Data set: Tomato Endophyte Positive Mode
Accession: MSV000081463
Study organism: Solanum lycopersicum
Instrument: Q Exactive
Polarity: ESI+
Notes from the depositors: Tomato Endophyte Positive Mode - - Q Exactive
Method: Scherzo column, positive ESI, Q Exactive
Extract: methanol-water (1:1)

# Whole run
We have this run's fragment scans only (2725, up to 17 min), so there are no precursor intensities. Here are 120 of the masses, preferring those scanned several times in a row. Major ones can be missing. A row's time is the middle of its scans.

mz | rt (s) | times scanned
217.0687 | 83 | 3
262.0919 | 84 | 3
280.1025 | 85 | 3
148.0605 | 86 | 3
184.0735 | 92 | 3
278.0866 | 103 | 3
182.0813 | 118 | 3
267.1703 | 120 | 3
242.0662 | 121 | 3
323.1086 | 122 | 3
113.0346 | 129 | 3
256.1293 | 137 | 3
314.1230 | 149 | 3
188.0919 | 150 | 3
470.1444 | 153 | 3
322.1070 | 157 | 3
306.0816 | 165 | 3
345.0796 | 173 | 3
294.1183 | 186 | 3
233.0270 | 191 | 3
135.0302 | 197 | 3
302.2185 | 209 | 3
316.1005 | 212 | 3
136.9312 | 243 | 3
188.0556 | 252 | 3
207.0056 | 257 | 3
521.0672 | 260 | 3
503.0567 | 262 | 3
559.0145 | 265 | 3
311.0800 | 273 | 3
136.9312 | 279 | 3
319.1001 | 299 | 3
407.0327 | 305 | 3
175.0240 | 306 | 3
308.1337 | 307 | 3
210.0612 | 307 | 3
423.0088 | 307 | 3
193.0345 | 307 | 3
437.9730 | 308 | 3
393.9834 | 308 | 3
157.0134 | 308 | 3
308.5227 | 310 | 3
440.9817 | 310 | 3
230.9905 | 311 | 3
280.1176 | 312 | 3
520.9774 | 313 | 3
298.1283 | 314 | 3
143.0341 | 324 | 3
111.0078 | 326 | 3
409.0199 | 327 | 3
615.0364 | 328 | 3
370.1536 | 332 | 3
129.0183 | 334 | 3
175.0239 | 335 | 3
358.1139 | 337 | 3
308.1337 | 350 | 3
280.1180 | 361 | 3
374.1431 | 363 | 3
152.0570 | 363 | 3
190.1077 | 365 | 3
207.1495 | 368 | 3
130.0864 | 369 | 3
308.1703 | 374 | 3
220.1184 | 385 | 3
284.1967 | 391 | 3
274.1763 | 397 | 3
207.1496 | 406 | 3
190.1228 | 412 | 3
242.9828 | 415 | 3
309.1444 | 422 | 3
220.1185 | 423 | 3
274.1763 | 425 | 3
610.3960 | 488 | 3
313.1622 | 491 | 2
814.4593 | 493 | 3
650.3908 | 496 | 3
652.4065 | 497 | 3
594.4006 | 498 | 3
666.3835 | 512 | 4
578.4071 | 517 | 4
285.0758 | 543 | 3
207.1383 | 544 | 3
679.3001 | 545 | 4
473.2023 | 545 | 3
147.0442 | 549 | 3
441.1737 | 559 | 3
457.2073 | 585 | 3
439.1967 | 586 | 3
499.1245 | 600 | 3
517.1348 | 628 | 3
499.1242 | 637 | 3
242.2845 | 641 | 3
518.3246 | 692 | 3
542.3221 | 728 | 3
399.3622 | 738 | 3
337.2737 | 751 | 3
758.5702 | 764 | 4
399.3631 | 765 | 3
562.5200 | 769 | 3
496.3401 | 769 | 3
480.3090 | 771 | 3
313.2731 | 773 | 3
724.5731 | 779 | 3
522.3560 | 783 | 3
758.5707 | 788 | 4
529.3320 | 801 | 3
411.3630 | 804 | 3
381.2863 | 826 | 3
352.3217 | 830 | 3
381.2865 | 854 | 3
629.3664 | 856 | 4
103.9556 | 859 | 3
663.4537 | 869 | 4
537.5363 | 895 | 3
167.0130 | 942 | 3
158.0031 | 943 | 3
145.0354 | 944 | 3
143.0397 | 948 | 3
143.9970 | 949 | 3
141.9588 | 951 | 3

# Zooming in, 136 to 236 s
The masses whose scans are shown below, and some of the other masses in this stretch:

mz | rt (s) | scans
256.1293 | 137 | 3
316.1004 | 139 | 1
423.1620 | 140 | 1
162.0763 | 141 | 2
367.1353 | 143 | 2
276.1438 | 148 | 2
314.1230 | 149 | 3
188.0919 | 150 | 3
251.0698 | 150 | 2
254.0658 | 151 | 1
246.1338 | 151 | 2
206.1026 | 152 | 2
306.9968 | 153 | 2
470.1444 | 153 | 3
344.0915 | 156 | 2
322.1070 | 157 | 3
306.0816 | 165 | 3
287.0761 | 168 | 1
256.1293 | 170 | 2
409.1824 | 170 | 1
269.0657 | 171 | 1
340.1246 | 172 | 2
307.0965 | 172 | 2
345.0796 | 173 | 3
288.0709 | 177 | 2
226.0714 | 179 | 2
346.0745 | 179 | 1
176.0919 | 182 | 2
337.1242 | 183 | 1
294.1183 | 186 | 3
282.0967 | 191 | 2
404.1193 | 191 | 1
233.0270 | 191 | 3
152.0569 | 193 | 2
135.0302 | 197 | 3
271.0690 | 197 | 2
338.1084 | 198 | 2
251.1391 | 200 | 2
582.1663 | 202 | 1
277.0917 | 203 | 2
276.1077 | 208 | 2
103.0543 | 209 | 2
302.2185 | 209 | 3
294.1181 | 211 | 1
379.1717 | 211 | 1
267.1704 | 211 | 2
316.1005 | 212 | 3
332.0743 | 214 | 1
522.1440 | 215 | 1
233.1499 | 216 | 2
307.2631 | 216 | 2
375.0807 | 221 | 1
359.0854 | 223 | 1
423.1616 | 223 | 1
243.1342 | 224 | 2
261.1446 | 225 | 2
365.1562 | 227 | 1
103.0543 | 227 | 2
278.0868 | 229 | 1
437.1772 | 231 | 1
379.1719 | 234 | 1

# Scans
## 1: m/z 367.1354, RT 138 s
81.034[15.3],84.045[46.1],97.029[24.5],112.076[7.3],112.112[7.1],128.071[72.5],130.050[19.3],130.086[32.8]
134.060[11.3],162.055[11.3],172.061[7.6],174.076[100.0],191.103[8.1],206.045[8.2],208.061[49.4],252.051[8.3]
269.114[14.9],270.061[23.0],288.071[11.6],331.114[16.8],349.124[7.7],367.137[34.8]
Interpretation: Ion C13H23N2O10+, likely [M+H]+ of C13H22N2O10; structure open. Confidence 0.87.
Peak assignments: m/z 81.034 C5H5O+ | m/z 84.045 C4H6NO+ | m/z 97.029 C5H5O2+ | m/z 112.076 C6H10NO+ | m/z 112.112 C7H14N+ | m/z 128.071 C6H10NO2+ | m/z 130.050 C5H8NO3+ | m/z 130.086 C6H12NO2+ | m/z 134.060 C8H8NO+ | m/z 162.055 C9H8NO2+ | m/z 172.061 C7H10NO4+ | m/z 174.076 C7H12NO4+ | m/z 191.103 C7H15N2O4+ | m/z 206.045 C10H8NO4+ | m/z 208.061 C10H10NO4+ | m/z 252.051 C11H10NO6+ | m/z 269.114 C12H17N2O5+ | m/z 270.061 C11H12NO7+ | m/z 288.071 C11H14NO8+ | m/z 331.114 C13H19N2O8+ (2 H2O lost) | m/z 349.124 C13H21N2O9+ (H2O lost) | m/z 367.137 C13H23N2O10+ precursor
Ranked candidates for C13H22N2O10 [M+H]+: 0.13 O=C(CCC(NC(=O)C1OC(O)C(O)C(O)C1O)C(=O)O)NCCO (in silico) | 0.87 none of these

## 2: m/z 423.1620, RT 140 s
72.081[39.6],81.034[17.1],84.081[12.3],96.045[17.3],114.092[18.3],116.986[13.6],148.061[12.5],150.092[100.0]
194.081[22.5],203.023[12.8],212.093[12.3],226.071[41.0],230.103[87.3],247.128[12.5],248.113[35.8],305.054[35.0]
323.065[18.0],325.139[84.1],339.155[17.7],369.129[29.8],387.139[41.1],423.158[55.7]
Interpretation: Formula candidates: C16H27N2O11+, score 0.70. If right, neutral C16H26N2O11, [M+H]+. Under C16H27N2O11+: peaks explained: 387.139 C16H23N2O9+, 369.129 C16H21N2O8+, 325.139 C15H21N2O6+, 248.113 C10H18NO6+, 247.128 C10H19N2O5+, 230.103 C10H16NO5+, 226.071 C10H12NO5+, 212.093 C10H14NO4+, 194.081 C10H12NO3+, 150.092 C9H12NO+, 148.061 C5H10NO4+, 114.092 C6H12NO+, 96.045 C5H6NO+, 84.081 C5H10N+, 81.034 C5H5O+, 72.081 C4H10N+.

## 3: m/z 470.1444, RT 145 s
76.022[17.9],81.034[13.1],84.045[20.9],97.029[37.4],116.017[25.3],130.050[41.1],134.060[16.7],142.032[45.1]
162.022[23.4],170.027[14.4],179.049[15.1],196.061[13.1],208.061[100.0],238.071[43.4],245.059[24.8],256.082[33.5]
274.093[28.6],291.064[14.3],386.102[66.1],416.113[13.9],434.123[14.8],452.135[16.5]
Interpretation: Ion C16H28N3O11S+, likely [M+H]+ of C16H27N3O11S; structure open. Confidence 0.89. Likely class: Carboxylic acids and derivatives.
Peak assignments: m/z 76.022 C2H6NS+ | m/z 81.034 C5H5O+ | m/z 84.045 C4H6NO+ | m/z 97.029 C5H5O2+ | m/z 116.017 C4H6NOS+ | m/z 130.050 C5H8NO3+ | m/z 134.060 C8H8NO+ | m/z 142.032 C6H8NOS+ | m/z 162.022 C5H8NO3S+ | m/z 170.027 C7H8NO2S+ | m/z 196.061 C9H10NO4+ | m/z 208.061 C10H10NO4+ | m/z 238.071 C11H12NO5+ | m/z 245.059 C9H13N2O4S+ | m/z 256.082 C11H14NO6+ | m/z 274.093 C11H16NO7+ | m/z 291.064 C10H15N2O6S+ | m/z 386.102 C15H20N3O7S+ | m/z 416.113 C16H22N3O8S+ (3 H2O lost) | m/z 434.123 C16H24N3O9S+ (2 H2O lost) | m/z 452.135 C16H26N3O10S+ (H2O lost)
Ranked candidates for C16H27N3O11S [M+H]+: 0.07 O=C(O)CNC(=O)C(CS)NC(=O)CCC(NCC(=O)C(O)C(O)C(O)CO)C(=O)O (in silico) | 0.06 O=CC(NC(CCC(=O)NC(CS)C(=O)NCC(=O)O)C(=O)O)C(O)C(O)C(O)CO (in silico) | 0.87 none of these

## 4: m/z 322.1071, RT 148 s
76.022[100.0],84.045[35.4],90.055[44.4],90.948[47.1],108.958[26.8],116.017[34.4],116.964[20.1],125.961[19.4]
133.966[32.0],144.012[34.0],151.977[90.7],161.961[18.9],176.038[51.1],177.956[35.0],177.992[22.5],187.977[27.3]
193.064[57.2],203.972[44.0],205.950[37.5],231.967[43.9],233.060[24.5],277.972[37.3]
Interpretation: Ion C11H20N3O6S+, likely [M+H]+ of C11H19N3O6S; structure open. Confidence 0.80.
Peak assignments: m/z 76.022 C2H6NS+ | m/z 84.045 C4H6NO+ | m/z 90.055 C3H8NO2+ | m/z 108.958 CHO4S+ | m/z 116.017 C4H6NOS+ | m/z 116.964 C3HO3S+ | m/z 144.012 C5H6NO2S+ | m/z 176.038 C6H10NO3S+ | m/z 177.992 C3H4N3O4S+ | m/z 193.064 C6H13N2O3S+ | m/z 203.972 C6H4O6S+• | m/z 233.060 C8H13N2O4S+ (C3H7NO2 lost)
Ranked candidates for C11H19N3O6S [M+H]+: 0.16 homoglutathione, NC(CCC(=O)NC(CS)C(=O)NCCC(=O)O)C(=O)O | 0.04 Glu-Cys-Ala, CC(NC(=O)C(CS)NC(=O)C(N)CCC(=O)O)C(=O)O | 0.03 Cys-Glu-Ala, CC(NC(=O)C(CCC(=O)O)NC(=O)C(N)CS)C(=O)O | 0.77 none of these

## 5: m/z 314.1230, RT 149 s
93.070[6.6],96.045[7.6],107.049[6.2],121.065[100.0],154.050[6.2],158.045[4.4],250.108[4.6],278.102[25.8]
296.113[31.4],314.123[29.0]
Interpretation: Ion C14H20NO7+, likely [M+H]+ of C14H19NO7; structure open. Confidence 0.82.
Peak assignments: m/z 93.070 C7H9+ | m/z 96.045 C5H6NO+ | m/z 107.049 C7H7O+ | m/z 121.065 C8H9O+ | m/z 154.050 C7H8NO3+ | m/z 158.045 C6H8NO4+ | m/z 250.108 C13H16NO4+ (CH2O2 + H2O lost) | m/z 278.102 C14H16NO5+ (2 H2O lost) | m/z 296.113 C14H18NO6+ (H2O lost) | m/z 314.123 C14H20NO7+ precursor

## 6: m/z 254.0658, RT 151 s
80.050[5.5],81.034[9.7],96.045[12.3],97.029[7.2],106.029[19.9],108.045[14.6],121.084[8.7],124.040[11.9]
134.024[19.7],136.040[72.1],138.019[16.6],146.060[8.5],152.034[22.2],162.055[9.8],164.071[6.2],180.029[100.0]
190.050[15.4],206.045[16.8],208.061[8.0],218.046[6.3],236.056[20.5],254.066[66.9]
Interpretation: Ion formula C11H12NO6+; adduct and structure open. Confidence 0.99.
Peak assignments: m/z 80.050 C5H6N+ | m/z 81.034 C5H5O+ | m/z 96.045 C5H6NO+ | m/z 97.029 C5H5O2+ | m/z 106.029 C6H4NO+ | m/z 108.045 C6H6NO+ | m/z 124.040 C6H6NO2+ | m/z 134.024 C7H4NO2+ | m/z 136.040 C7H6NO2+ | m/z 138.019 C6H4NO3+ | m/z 146.060 C9H8NO+ | m/z 152.034 C7H6NO3+ | m/z 162.055 C9H8NO2+ (C2H4O4 lost) | m/z 164.071 C9H10NO2+ (C2H2O4 lost) | m/z 180.029 C8H6NO4+ (C3H6O2 lost) | m/z 190.050 C10H8NO3+ (CH2O2 + H2O lost) | m/z 206.045 C10H8NO4+ (CH4O2 lost) | m/z 208.061 C10H10NO4+ (CH2O2 lost) | m/z 218.046 C11H8NO4+ (2 H2O lost) | m/z 236.056 C11H10NO5+ (H2O lost) | m/z 254.066 C11H12NO6+ precursor

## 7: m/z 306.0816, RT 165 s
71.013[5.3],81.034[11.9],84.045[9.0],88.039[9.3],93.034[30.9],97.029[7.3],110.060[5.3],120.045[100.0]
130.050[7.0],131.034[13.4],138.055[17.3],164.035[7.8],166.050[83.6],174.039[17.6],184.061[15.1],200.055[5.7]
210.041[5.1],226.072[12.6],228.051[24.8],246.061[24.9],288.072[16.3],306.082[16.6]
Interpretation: Tentative composition C11H16NO9+. This ion alone may not settle the call. Confidence 0.68.
Peak assignments: m/z 71.013 C3H3O2+ | m/z 81.034 C5H5O+ | m/z 84.045 C4H6NO+ | m/z 88.039 C3H6NO2+ | m/z 93.034 C6H5O+ | m/z 97.029 C5H5O2+ | m/z 110.060 C6H8NO+ | m/z 120.045 C7H6NO+ | m/z 130.050 C5H8NO3+ | m/z 131.034 C5H7O4+ | m/z 138.055 C7H8NO2+ | m/z 164.035 C8H6NO3+ | m/z 166.050 C8H8NO3+ | m/z 184.061 C8H10NO4+ | m/z 200.055 C8H10NO5+ | m/z 210.041 C9H8NO5+ | m/z 226.072 C10H12NO5+ (CH4O4 lost) | m/z 228.051 C9H10NO6+ (C2H6O3 lost) | m/z 246.061 C9H12NO7+ (C2H4O2 lost) | m/z 288.072 C11H14NO8+ (H2O lost) | m/z 306.082 C11H16NO9+ precursor

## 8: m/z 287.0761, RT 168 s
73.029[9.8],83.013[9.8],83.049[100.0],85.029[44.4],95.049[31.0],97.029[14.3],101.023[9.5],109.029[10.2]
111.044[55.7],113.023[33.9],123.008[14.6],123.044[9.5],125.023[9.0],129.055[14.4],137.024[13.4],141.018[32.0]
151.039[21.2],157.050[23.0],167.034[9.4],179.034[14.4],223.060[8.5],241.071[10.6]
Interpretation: Tentative composition C12H15O8+. Confidence 0.78.
Peak assignments: m/z 73.029 C3H5O2+ | m/z 83.013 C4H3O2+ | m/z 83.049 C5H7O+ | m/z 85.029 C4H5O2+ | m/z 95.049 C6H7O+ | m/z 97.029 C5H5O2+ | m/z 101.023 C4H5O3+ | m/z 109.029 C6H5O2+ | m/z 111.044 C6H7O2+ | m/z 113.023 C5H5O3+ | m/z 123.044 C7H7O2+ | m/z 125.023 C6H5O3+ | m/z 129.055 C6H9O3+ | m/z 137.024 C7H5O3+ | m/z 141.018 C6H5O4+ | m/z 151.039 C8H7O3+ | m/z 157.050 C7H9O4+ | m/z 167.034 C8H7O4+ | m/z 179.034 C9H7O4+ | m/z 223.060 C11H11O5+ (CH2O2 + H2O lost) | m/z 241.071 C11H13O6+ (CH2O2 lost)

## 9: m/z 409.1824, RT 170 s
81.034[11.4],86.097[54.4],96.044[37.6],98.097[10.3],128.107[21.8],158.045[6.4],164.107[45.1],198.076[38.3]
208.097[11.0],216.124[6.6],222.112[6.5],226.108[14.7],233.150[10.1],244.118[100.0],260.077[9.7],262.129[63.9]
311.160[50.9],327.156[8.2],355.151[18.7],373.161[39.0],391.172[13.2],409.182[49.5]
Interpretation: Ion C16H29N2O10+, likely [M+H]+ of C16H28N2O10; structure open. Confidence 0.97. Likely class: Carboxylic acids and derivatives.
Peak assignments: m/z 81.034 C5H5O+ | m/z 86.097 C5H12N+ | m/z 96.044 C5H6NO+ | m/z 98.097 C6H12N+ | m/z 128.107 C7H14NO+ | m/z 158.045 C6H8NO4+ | m/z 164.107 C10H14NO+ | m/z 198.076 C9H12NO4+ | m/z 208.097 C11H14NO3+ | m/z 216.124 C10H18NO4+ | m/z 222.112 C12H16NO3+ | m/z 226.108 C11H16NO4+ | m/z 233.150 C10H21N2O4+ | m/z 244.118 C11H18NO5+ | m/z 260.077 C10H14NO7+ | m/z 262.129 C11H20NO6+ | m/z 311.160 C15H23N2O5+ | m/z 327.156 C15H23N2O6+ | m/z 355.151 C16H23N2O7+ (3 H2O lost) | m/z 373.161 C16H25N2O8+ (2 H2O lost) | m/z 391.172 C16H27N2O9+ (H2O lost) | m/z 409.182 C16H29N2O10+ precursor
Ranked candidates for C16H28N2O10 [M+H]+: 0.09 N-(1-deoxyfructos-1-yl)-isoleucyl-aspartate, CCC(C)C(NCC1(O)OCC(O)C(O)C1O)C(=O)NC(CC(=O)O)C(=O)O | 0.06 CC(C)CC(NC(=O)C1OC(O)C(O)C(O)C1O)C(=O)NC(C(=O)O)C(C)O (in silico) | 0.85 none of these

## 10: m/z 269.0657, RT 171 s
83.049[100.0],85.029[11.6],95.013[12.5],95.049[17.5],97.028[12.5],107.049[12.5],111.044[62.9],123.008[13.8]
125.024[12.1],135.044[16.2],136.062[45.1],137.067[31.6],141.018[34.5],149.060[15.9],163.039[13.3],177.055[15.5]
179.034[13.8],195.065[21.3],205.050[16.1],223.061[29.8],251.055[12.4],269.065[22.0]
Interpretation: Ion formula C12H13O7+; adduct and structure open. Confidence 0.99.
Peak assignments: m/z 83.049 C5H7O+ | m/z 85.029 C4H5O2+ | m/z 95.013 C5H3O2+ | m/z 95.049 C6H7O+ | m/z 97.028 C5H5O2+ | m/z 107.049 C7H7O+ | m/z 111.044 C6H7O2+ | m/z 125.024 C6H5O3+ | m/z 135.044 C8H7O2+ | m/z 141.018 C6H5O4+ | m/z 149.060 C9H9O2+ | m/z 163.039 C9H7O3+ | m/z 177.055 C10H9O3+ (C2H4O4 lost) | m/z 179.034 C9H7O4+ (C3H6O3 lost) | m/z 195.065 C10H11O4+ (C2H2O3 lost) | m/z 205.050 C11H9O4+ (CH2O2 + H2O lost) | m/z 223.061 C11H11O5+ (CH2O2 lost) | m/z 251.055 C12H11O6+ (H2O lost) | m/z 269.065 C12H13O7+ precursor

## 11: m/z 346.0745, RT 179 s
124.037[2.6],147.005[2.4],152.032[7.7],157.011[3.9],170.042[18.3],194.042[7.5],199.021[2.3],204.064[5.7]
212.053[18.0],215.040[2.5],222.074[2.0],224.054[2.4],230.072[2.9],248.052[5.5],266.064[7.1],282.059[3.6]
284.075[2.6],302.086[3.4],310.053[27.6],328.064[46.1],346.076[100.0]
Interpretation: Ion C11H17NNaO10+, likely [M+Na]+ of C11H17NO10; structure open. Confidence 0.99. Likely class: Carboxylic acids and derivatives.
Peak assignments: m/z 124.037 C4H7NNaO2+ | m/z 147.005 C6H4NaO3+ | m/z 152.032 C5H7NNaO3+ | m/z 157.011 C4H6NaO5+ | m/z 170.042 C5H9NNaO4+ | m/z 194.042 C7H9NNaO4+ | m/z 199.021 C6H8NaO6+ | m/z 204.064 C9H11NNaO3+ | m/z 212.053 C7H11NNaO5+ | m/z 215.040 C5H11O9+ | m/z 222.074 C9H13NNaO4+ | m/z 224.054 C8H11NNaO5+ | m/z 266.064 C10H13NNaO6+ (CH4O4 lost) | m/z 282.059 C10H13NNaO7+ (CH2O2 + H2O lost) | m/z 284.075 C10H15NNaO7+ (CH2O3 lost) | m/z 302.086 C10H17NNaO8+ (CO2 lost) | m/z 328.064 C11H15NNaO9+ (H2O lost) | m/z 346.076 C11H17NNaO10+ precursor
Ranked candidates for C11H17NO10 [M+Na]+: 0.13 O=C(O)C(CCNC(=O)C1OC(O)C(O)C(O)C1O)C(=O)O | 0.05 NC(CCC(=O)OC(C=O)C(O)C(O)C(O)C(=O)O)C(=O)O | 0.05 O=CC(NC(CCC(=O)O)C(=O)O)C(O)C(O)C(O)C(=O)O (in silico) | 0.04 O=C(O)CCC(NC1C(O)OC(C(=O)O)C(O)C1O)C(=O)O (in silico) | 0.73 none of these

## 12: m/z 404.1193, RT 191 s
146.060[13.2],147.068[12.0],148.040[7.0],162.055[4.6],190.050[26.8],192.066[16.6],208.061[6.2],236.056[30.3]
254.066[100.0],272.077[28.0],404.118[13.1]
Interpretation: Tentative composition C16H22NO11+. Confidence 0.87.
Peak assignments: m/z 146.060 C9H8NO+ | m/z 147.068 C9H9NO+• | m/z 148.040 C8H6NO2+ | m/z 162.055 C9H8NO2+ | m/z 190.050 C10H8NO3+ | m/z 192.066 C10H10NO3+ | m/z 208.061 C10H10NO4+ | m/z 236.056 C11H10NO5+ | m/z 254.066 C11H12NO6+ | m/z 272.077 C11H14NO7+ | m/z 404.118 C16H22NO11+ precursor

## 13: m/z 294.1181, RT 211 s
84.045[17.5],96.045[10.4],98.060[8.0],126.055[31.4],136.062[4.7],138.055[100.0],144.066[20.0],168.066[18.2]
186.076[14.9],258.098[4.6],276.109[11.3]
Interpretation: Neutral formula C11H19NO8 ([M+H]+); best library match N-Acetylmuramic Acid, SMILES CC(O)=NC1C(O)OC(CO)C(O)C1OC(C)C(=O)O. Class: Organic oxygen compounds / Organooxygen compounds.
Peak assignments: m/z 84.045 C4H6NO+ | m/z 96.045 C5H6NO+ | m/z 98.060 C5H8NO+ | m/z 126.055 C6H8NO2+ | m/z 138.055 C7H8NO2+ | m/z 144.066 C6H10NO3+ | m/z 168.066 C8H10NO3+ | m/z 186.076 C8H12NO4+ | m/z 276.109 C11H18NO7+ (H2O lost)

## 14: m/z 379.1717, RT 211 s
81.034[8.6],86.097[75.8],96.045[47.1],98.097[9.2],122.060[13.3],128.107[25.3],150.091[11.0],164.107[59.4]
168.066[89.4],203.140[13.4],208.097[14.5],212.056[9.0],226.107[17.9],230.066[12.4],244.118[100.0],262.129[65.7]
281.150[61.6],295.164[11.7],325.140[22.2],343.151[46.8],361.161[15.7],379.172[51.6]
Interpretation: Ion C15H27N2O9+, likely [M+H]+ of C15H26N2O9; structure open. Confidence 0.97. Likely class: Carboxylic acids and derivatives.
Peak assignments: m/z 81.034 C5H5O+ | m/z 86.097 C5H12N+ | m/z 96.045 C5H6NO+ | m/z 98.097 C6H12N+ | m/z 122.060 C7H8NO+ | m/z 128.107 C7H14NO+ | m/z 150.091 C9H12NO+ | m/z 164.107 C10H14NO+ | m/z 168.066 C8H10NO3+ | m/z 203.140 C9H19N2O3+ | m/z 208.097 C11H14NO3+ | m/z 226.107 C11H16NO4+ | m/z 230.066 C9H12NO6+ | m/z 244.118 C11H18NO5+ | m/z 262.129 C11H20NO6+ | m/z 281.150 C14H21N2O4+ | m/z 325.140 C15H21N2O6+ (3 H2O lost) | m/z 343.151 C15H23N2O7+ (2 H2O lost) | m/z 361.161 C15H25N2O8+ (H2O lost) | m/z 379.172 C15H27N2O9+ precursor

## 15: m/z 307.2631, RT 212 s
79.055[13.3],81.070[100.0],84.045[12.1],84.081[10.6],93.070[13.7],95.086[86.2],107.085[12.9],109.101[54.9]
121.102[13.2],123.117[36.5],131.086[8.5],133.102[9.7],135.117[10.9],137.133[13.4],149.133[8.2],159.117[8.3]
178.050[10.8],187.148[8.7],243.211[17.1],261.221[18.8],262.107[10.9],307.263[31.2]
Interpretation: Lipid FA 18:3 ethyl ester (C20H34O2, [M+H]+), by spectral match. Belongs to fatty acid ester.
Peak assignments: m/z 79.055 C6H7+ | m/z 81.070 C6H9+ | m/z 93.070 C7H9+ | m/z 95.086 C7H11+ | m/z 107.085 C8H11+ | m/z 109.101 C8H13+ | m/z 121.102 C9H13+ | m/z 123.117 C9H15+ | m/z 131.086 C10H11+ | m/z 133.102 C10H13+ | m/z 135.117 C10H15+ | m/z 137.133 C10H17+ | m/z 149.133 C11H17+ | m/z 159.117 C12H15+ | m/z 243.211 C18H27+ | m/z 261.221 C18H29O+ (C2H6O lost) | m/z 307.263 C20H35O2+ precursor

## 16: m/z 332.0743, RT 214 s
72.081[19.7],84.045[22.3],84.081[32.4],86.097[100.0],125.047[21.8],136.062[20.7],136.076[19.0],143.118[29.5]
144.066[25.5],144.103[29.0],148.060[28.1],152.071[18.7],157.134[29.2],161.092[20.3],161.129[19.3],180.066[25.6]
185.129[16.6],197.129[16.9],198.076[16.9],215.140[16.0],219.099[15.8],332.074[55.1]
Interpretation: Comes out with scan 13, and the two masses fit one molecule, C11H19NO8, as [M+H]+ there and [M+K]+ here. Without that clue: Ion C9H19NO10P+, likely [M+H]+ of C9H18NO10P; structure open. A better scan would help confirm this. Confidence 0.92.
Peak assignments: m/z 72.081 C4H10N+ | m/z 84.045 C4H6NO+ | m/z 84.081 C5H10N+ | m/z 86.097 C5H12N+ | m/z 125.047 C6H7NO2+• | m/z 136.076 C8H10NO+ | m/z 144.066 C6H10NO3+ | m/z 144.103 C7H14NO2+ | m/z 148.060 C5H10NO4+ | m/z 152.071 C8H10NO2+ | m/z 180.066 C9H10NO3+ | m/z 332.074 C9H19NO10P+ precursor

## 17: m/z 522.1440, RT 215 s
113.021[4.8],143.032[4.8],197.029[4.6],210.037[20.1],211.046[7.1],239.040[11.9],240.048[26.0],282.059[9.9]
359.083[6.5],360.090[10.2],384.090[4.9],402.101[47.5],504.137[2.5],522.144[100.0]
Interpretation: Ion C23H18F2N9O4+; neutral C23H17F2N9O4, RDBE 19; structure open.
Peak assignments: m/z 282.059 C14H6F2N5+ | m/z 504.137 C23H16F2N9O3+ (H2O lost) | m/z 522.144 C23H18F2N9O4+ precursor

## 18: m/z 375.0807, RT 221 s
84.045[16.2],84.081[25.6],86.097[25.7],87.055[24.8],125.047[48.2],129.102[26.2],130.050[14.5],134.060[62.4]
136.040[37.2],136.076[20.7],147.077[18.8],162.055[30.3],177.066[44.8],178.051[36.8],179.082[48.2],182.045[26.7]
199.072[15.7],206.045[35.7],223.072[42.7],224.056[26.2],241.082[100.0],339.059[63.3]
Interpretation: Ion C10H20N2O11P+, likely [M+H]+ of C10H19N2O11P; structure open. Confidence 0.78.
Peak assignments: m/z 84.045 C4H6NO+ | m/z 84.081 C5H10N+ | m/z 86.097 C5H12N+ | m/z 87.055 C3H7N2O+ | m/z 129.102 C6H13N2O+ | m/z 130.050 C5H8NO3+ | m/z 134.060 C8H8NO+ | m/z 136.040 C7H6NO2+ | m/z 136.076 C8H10NO+ | m/z 147.077 C5H11N2O3+ | m/z 162.055 C9H8NO2+ | m/z 177.066 C9H9N2O2+ | m/z 178.051 C9H8NO3+ | m/z 179.082 C9H11N2O2+ | m/z 182.045 C8H8NO4+ | m/z 199.072 C8H11N2O4+ | m/z 206.045 C10H8NO4+ | m/z 339.059 C10H16N2O9P+ (2 H2O lost)
Ranked candidates for C10H19N2O11P [M+H]+: 0.15 NC(=O)CC(NCC(=O)C(O)C(O)C(O)COP(=O)(O)O)C(=O)O (in silico) | 0.85 none of these

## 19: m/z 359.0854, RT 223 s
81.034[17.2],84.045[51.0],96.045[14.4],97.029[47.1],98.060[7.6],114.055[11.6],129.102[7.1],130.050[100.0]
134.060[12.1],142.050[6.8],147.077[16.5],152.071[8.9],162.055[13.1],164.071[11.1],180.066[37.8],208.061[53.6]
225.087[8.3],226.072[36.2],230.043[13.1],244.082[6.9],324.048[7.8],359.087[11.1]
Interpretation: Ion C10H20N2O10P+, likely [M+H]+ of C10H19N2O10P; structure open. Confidence 0.96. Likely class: Carboxylic acids and derivatives.
Peak assignments: m/z 81.034 C5H5O+ | m/z 84.045 C4H6NO+ | m/z 96.045 C5H6NO+ | m/z 97.029 C5H5O2+ | m/z 98.060 C5H8NO+ | m/z 114.055 C5H8NO2+ | m/z 129.102 C6H13N2O+ | m/z 130.050 C5H8NO3+ | m/z 134.060 C8H8NO+ | m/z 142.050 C6H8NO3+ | m/z 147.077 C5H11N2O3+ | m/z 152.071 C8H10NO2+ | m/z 162.055 C9H8NO2+ | m/z 164.071 C9H10NO2+ | m/z 180.066 C9H10NO3+ | m/z 230.043 C5H13NO7P+ | m/z 324.048 C10H15NO9P+ (H2O + NH3 lost) | m/z 359.087 C10H20N2O10P+ precursor
Ranked candidates for C10H19N2O10P [M+H]+: 0.21 NC(=O)CCC(NCC(=O)C(O)C(O)COP(=O)(O)O)C(=O)O (in silico) | 0.05 NC(=O)CCC(NC1OC(COP(=O)(O)O)C(O)C1O)C(=O)O | 0.74 none of these

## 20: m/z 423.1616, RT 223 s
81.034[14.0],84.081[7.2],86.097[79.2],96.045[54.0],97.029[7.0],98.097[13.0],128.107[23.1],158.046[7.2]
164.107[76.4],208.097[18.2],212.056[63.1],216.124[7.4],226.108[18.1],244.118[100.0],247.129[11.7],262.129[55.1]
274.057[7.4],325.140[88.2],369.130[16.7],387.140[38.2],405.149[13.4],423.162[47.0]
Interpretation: Ion C16H27N2O11+; neutral C16H26N2O11, RDBE 5; structure open.
Peak assignments: m/z 81.034 C5H5O+ | m/z 84.081 C5H10N+ | m/z 86.097 C5H12N+ | m/z 96.045 C5H6NO+ | m/z 97.029 C5H5O2+ | m/z 98.097 C6H12N+ | m/z 128.107 C7H14NO+ | m/z 158.046 C6H8NO4+ | m/z 164.107 C10H14NO+ | m/z 208.097 C11H14NO3+ | m/z 212.056 C9H10NO5+ | m/z 216.124 C10H18NO4+ | m/z 226.108 C11H16NO4+ | m/z 244.118 C11H18NO5+ | m/z 247.129 C10H19N2O5+ | m/z 262.129 C11H20NO6+ | m/z 274.057 C10H12NO8+ | m/z 325.140 C15H21N2O6+ | m/z 369.130 C16H21N2O8+ (3 H2O lost) | m/z 387.140 C16H23N2O9+ (2 H2O lost) | m/z 405.149 C16H25N2O10+ (H2O lost) | m/z 423.162 C16H27N2O11+ precursor

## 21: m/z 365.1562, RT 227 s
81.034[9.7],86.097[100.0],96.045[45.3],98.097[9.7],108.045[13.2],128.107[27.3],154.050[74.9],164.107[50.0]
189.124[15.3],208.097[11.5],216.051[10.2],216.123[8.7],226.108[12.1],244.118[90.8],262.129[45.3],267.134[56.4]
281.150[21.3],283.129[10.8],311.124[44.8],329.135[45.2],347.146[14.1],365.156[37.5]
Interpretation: Ion C14H25N2O9+, likely [M+H]+ of C14H24N2O9; structure open. Confidence 0.97. Likely class: Carboxylic acids and derivatives.
Peak assignments: m/z 81.034 C5H5O+ | m/z 86.097 C5H12N+ | m/z 96.045 C5H6NO+ | m/z 98.097 C6H12N+ | m/z 108.045 C6H6NO+ | m/z 128.107 C7H14NO+ | m/z 154.050 C7H8NO3+ | m/z 164.107 C10H14NO+ | m/z 189.124 C8H17N2O3+ | m/z 208.097 C11H14NO3+ | m/z 216.051 C8H10NO6+ | m/z 216.123 C10H18NO4+ | m/z 226.108 C11H16NO4+ | m/z 244.118 C11H18NO5+ | m/z 262.129 C11H20NO6+ | m/z 267.134 C13H19N2O4+ | m/z 283.129 C13H19N2O5+ | m/z 311.124 C14H19N2O6+ (3 H2O lost) | m/z 329.135 C14H21N2O7+ (2 H2O lost) | m/z 347.146 C14H23N2O8+ (H2O lost) | m/z 365.156 C14H25N2O9+ precursor
Ranked candidates for C14H24N2O9 [M+H]+: 0.15 CC(C)CC(NC(=O)C1OC(O)C(O)C(O)C1O)C(=O)NCC(=O)O (in silico) | 0.85 none of these

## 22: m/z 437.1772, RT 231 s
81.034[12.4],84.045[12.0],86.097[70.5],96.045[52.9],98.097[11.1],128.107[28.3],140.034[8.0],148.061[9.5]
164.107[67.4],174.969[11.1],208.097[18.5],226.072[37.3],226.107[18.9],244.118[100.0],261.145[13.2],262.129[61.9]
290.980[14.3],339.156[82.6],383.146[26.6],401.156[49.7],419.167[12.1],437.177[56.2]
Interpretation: Ion formula C17H29N2O11+; adduct and structure open. Confidence 0.99. Likely class: Carboxylic acids and derivatives.
Peak assignments: m/z 81.034 C5H5O+ | m/z 84.045 C4H6NO+ | m/z 86.097 C5H12N+ | m/z 96.045 C5H6NO+ | m/z 98.097 C6H12N+ | m/z 128.107 C7H14NO+ | m/z 140.034 C6H6NO3+ | m/z 148.061 C5H10NO4+ | m/z 164.107 C10H14NO+ | m/z 208.097 C11H14NO3+ | m/z 226.072 C10H12NO5+ | m/z 226.107 C11H16NO4+ | m/z 244.118 C11H18NO5+ | m/z 261.145 C11H21N2O5+ | m/z 262.129 C11H20NO6+ | m/z 339.156 C16H23N2O6+ | m/z 383.146 C17H23N2O8+ (3 H2O lost) | m/z 401.156 C17H25N2O9+ (2 H2O lost) | m/z 419.167 C17H27N2O10+ (H2O lost) | m/z 437.177 C17H29N2O11+ precursor

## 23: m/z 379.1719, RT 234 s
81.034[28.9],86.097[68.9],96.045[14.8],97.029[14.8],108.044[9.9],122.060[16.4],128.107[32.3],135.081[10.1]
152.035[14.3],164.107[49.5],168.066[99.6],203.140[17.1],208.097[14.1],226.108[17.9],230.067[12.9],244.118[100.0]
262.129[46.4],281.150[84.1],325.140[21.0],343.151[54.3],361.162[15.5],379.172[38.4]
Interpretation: Ion C15H27N2O9+, likely [M+H]+ of C15H26N2O9; structure open. Confidence 0.95. Likely class: Carboxylic acids and derivatives.
Peak assignments: m/z 81.034 C5H5O+ | m/z 86.097 C5H12N+ | m/z 96.045 C5H6NO+ | m/z 97.029 C5H5O2+ | m/z 108.044 C6H6NO+ | m/z 122.060 C7H8NO+ | m/z 128.107 C7H14NO+ | m/z 135.081 C9H11O+ | m/z 152.035 C7H6NO3+ | m/z 164.107 C10H14NO+ | m/z 168.066 C8H10NO3+ | m/z 203.140 C9H19N2O3+ | m/z 208.097 C11H14NO3+ | m/z 226.108 C11H16NO4+ | m/z 230.067 C9H12NO6+ | m/z 244.118 C11H18NO5+ | m/z 262.129 C11H20NO6+ | m/z 281.150 C14H21N2O4+ | m/z 325.140 C15H21N2O6+ (3 H2O lost) | m/z 343.151 C15H23N2O7+ (2 H2O lost) | m/z 361.162 C15H25N2O8+ (H2O lost) | m/z 379.172 C15H27N2O9+ precursor

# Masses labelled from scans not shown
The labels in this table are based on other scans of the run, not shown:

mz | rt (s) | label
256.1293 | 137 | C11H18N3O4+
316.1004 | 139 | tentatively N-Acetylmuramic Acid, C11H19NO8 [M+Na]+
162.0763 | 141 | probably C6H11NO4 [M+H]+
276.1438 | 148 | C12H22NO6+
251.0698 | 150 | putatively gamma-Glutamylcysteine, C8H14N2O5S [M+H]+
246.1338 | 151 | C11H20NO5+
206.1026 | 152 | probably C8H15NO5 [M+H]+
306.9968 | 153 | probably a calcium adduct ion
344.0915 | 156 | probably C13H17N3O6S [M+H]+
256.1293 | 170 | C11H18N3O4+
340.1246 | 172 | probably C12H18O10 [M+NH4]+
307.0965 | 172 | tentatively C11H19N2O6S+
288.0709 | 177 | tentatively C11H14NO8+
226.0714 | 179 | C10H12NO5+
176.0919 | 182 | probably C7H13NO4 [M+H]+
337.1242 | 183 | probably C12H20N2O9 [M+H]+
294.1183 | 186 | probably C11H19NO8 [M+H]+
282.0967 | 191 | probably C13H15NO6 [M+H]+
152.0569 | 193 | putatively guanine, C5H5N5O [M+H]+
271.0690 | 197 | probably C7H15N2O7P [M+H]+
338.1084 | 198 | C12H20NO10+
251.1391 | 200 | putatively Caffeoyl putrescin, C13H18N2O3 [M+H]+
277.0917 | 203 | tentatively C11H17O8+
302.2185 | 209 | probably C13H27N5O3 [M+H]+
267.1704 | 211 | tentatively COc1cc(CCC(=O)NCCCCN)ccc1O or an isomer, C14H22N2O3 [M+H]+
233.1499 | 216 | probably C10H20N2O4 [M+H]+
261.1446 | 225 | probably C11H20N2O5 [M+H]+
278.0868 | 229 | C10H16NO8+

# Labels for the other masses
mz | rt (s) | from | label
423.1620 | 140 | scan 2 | unknown
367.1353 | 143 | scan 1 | probably C13H22N2O10 [M+H]+
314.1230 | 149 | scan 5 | probably C14H19NO7 [M+H]+
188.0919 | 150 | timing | probably [M+H-H2O]+ of the molecule that gives 206.1026 (C8H15NO5)
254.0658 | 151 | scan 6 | C11H12NO6+
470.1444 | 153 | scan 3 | probably C16H27N3O11S [M+H]+
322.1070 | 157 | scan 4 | probably C11H19N3O6S [M+H]+
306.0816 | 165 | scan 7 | tentatively C11H16NO9+
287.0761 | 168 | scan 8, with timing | probably [M+H-2H2O]+ of the molecule that gives 340.1246 (C12H18O10)
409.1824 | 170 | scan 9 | probably C16H28N2O10 [M+H]+
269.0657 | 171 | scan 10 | C12H13O7+
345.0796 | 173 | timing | probably [M+Na]+ of the molecule that gives 340.1246 (C12H18O10)
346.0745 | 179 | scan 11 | probably C11H17NO10 [M+Na]+
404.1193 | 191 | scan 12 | tentatively C16H22NO11+
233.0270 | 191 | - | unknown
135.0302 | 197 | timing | probably [M+H-NH3]+ of the molecule that gives 152.0569 (putatively guanine)
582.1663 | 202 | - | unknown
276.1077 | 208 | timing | probably [M+H-H2O]+ of the molecule that gives 294.1181 (putatively N-Acetylmuramic Acid)
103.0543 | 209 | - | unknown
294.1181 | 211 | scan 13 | putatively N-Acetylmuramic Acid, C11H19NO8 [M+H]+
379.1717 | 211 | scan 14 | probably C15H26N2O9 [M+H]+
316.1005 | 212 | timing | probably [M+Na]+ of the molecule that gives 294.1181 (putatively N-Acetylmuramic Acid)
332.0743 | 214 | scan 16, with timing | probably C9H18NO10P [M+H]+, though it may just be [M+K]+ of the molecule that gives 294.1181 (putatively N-Acetylmuramic Acid)
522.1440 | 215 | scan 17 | C23H18F2N9O4+
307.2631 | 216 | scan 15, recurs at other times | putatively FA 18:3 ethyl ester, C20H34O2 [M+H]+ (perhaps background, or a peak's tail)
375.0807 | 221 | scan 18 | probably C10H19N2O11P [M+H]+
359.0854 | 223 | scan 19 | probably C10H19N2O10P [M+H]+
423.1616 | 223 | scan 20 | C16H27N2O11+
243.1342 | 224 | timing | probably [M+H-H2O]+ of the molecule that gives 261.1446 (C11H20N2O5)
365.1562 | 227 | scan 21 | probably C14H24N2O9 [M+H]+
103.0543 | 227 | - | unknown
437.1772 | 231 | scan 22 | C17H29N2O11+
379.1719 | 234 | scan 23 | probably C15H26N2O9 [M+H]+

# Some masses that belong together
- At 152 s, 2 masses probably come from one molecule, C8H15NO5: 206.1026 [M+H]+ and 188.0919 [M+H-H2O]+.
- At 172 s, 3 masses probably come from one molecule, C12H18O10: 340.1246 [M+NH4]+, 345.0796 [M+Na]+ and 287.0761 [M+H-2H2O]+.
- At 193 s, 2 masses probably come from one molecule, putatively guanine (C5H5N5O): 152.0569 [M+H]+ and 135.0302 [M+H-NH3]+.
- At 211 s, 3 masses probably come from one molecule, putatively N-Acetylmuramic Acid (C11H19NO8): 294.1181 [M+H]+, 316.1005 [M+Na]+ and 276.1077 [M+H-H2O]+.
- At 225 s, 2 masses probably come from one molecule, C11H20N2O5: 261.1446 [M+H]+ and 243.1342 [M+H-H2O]+.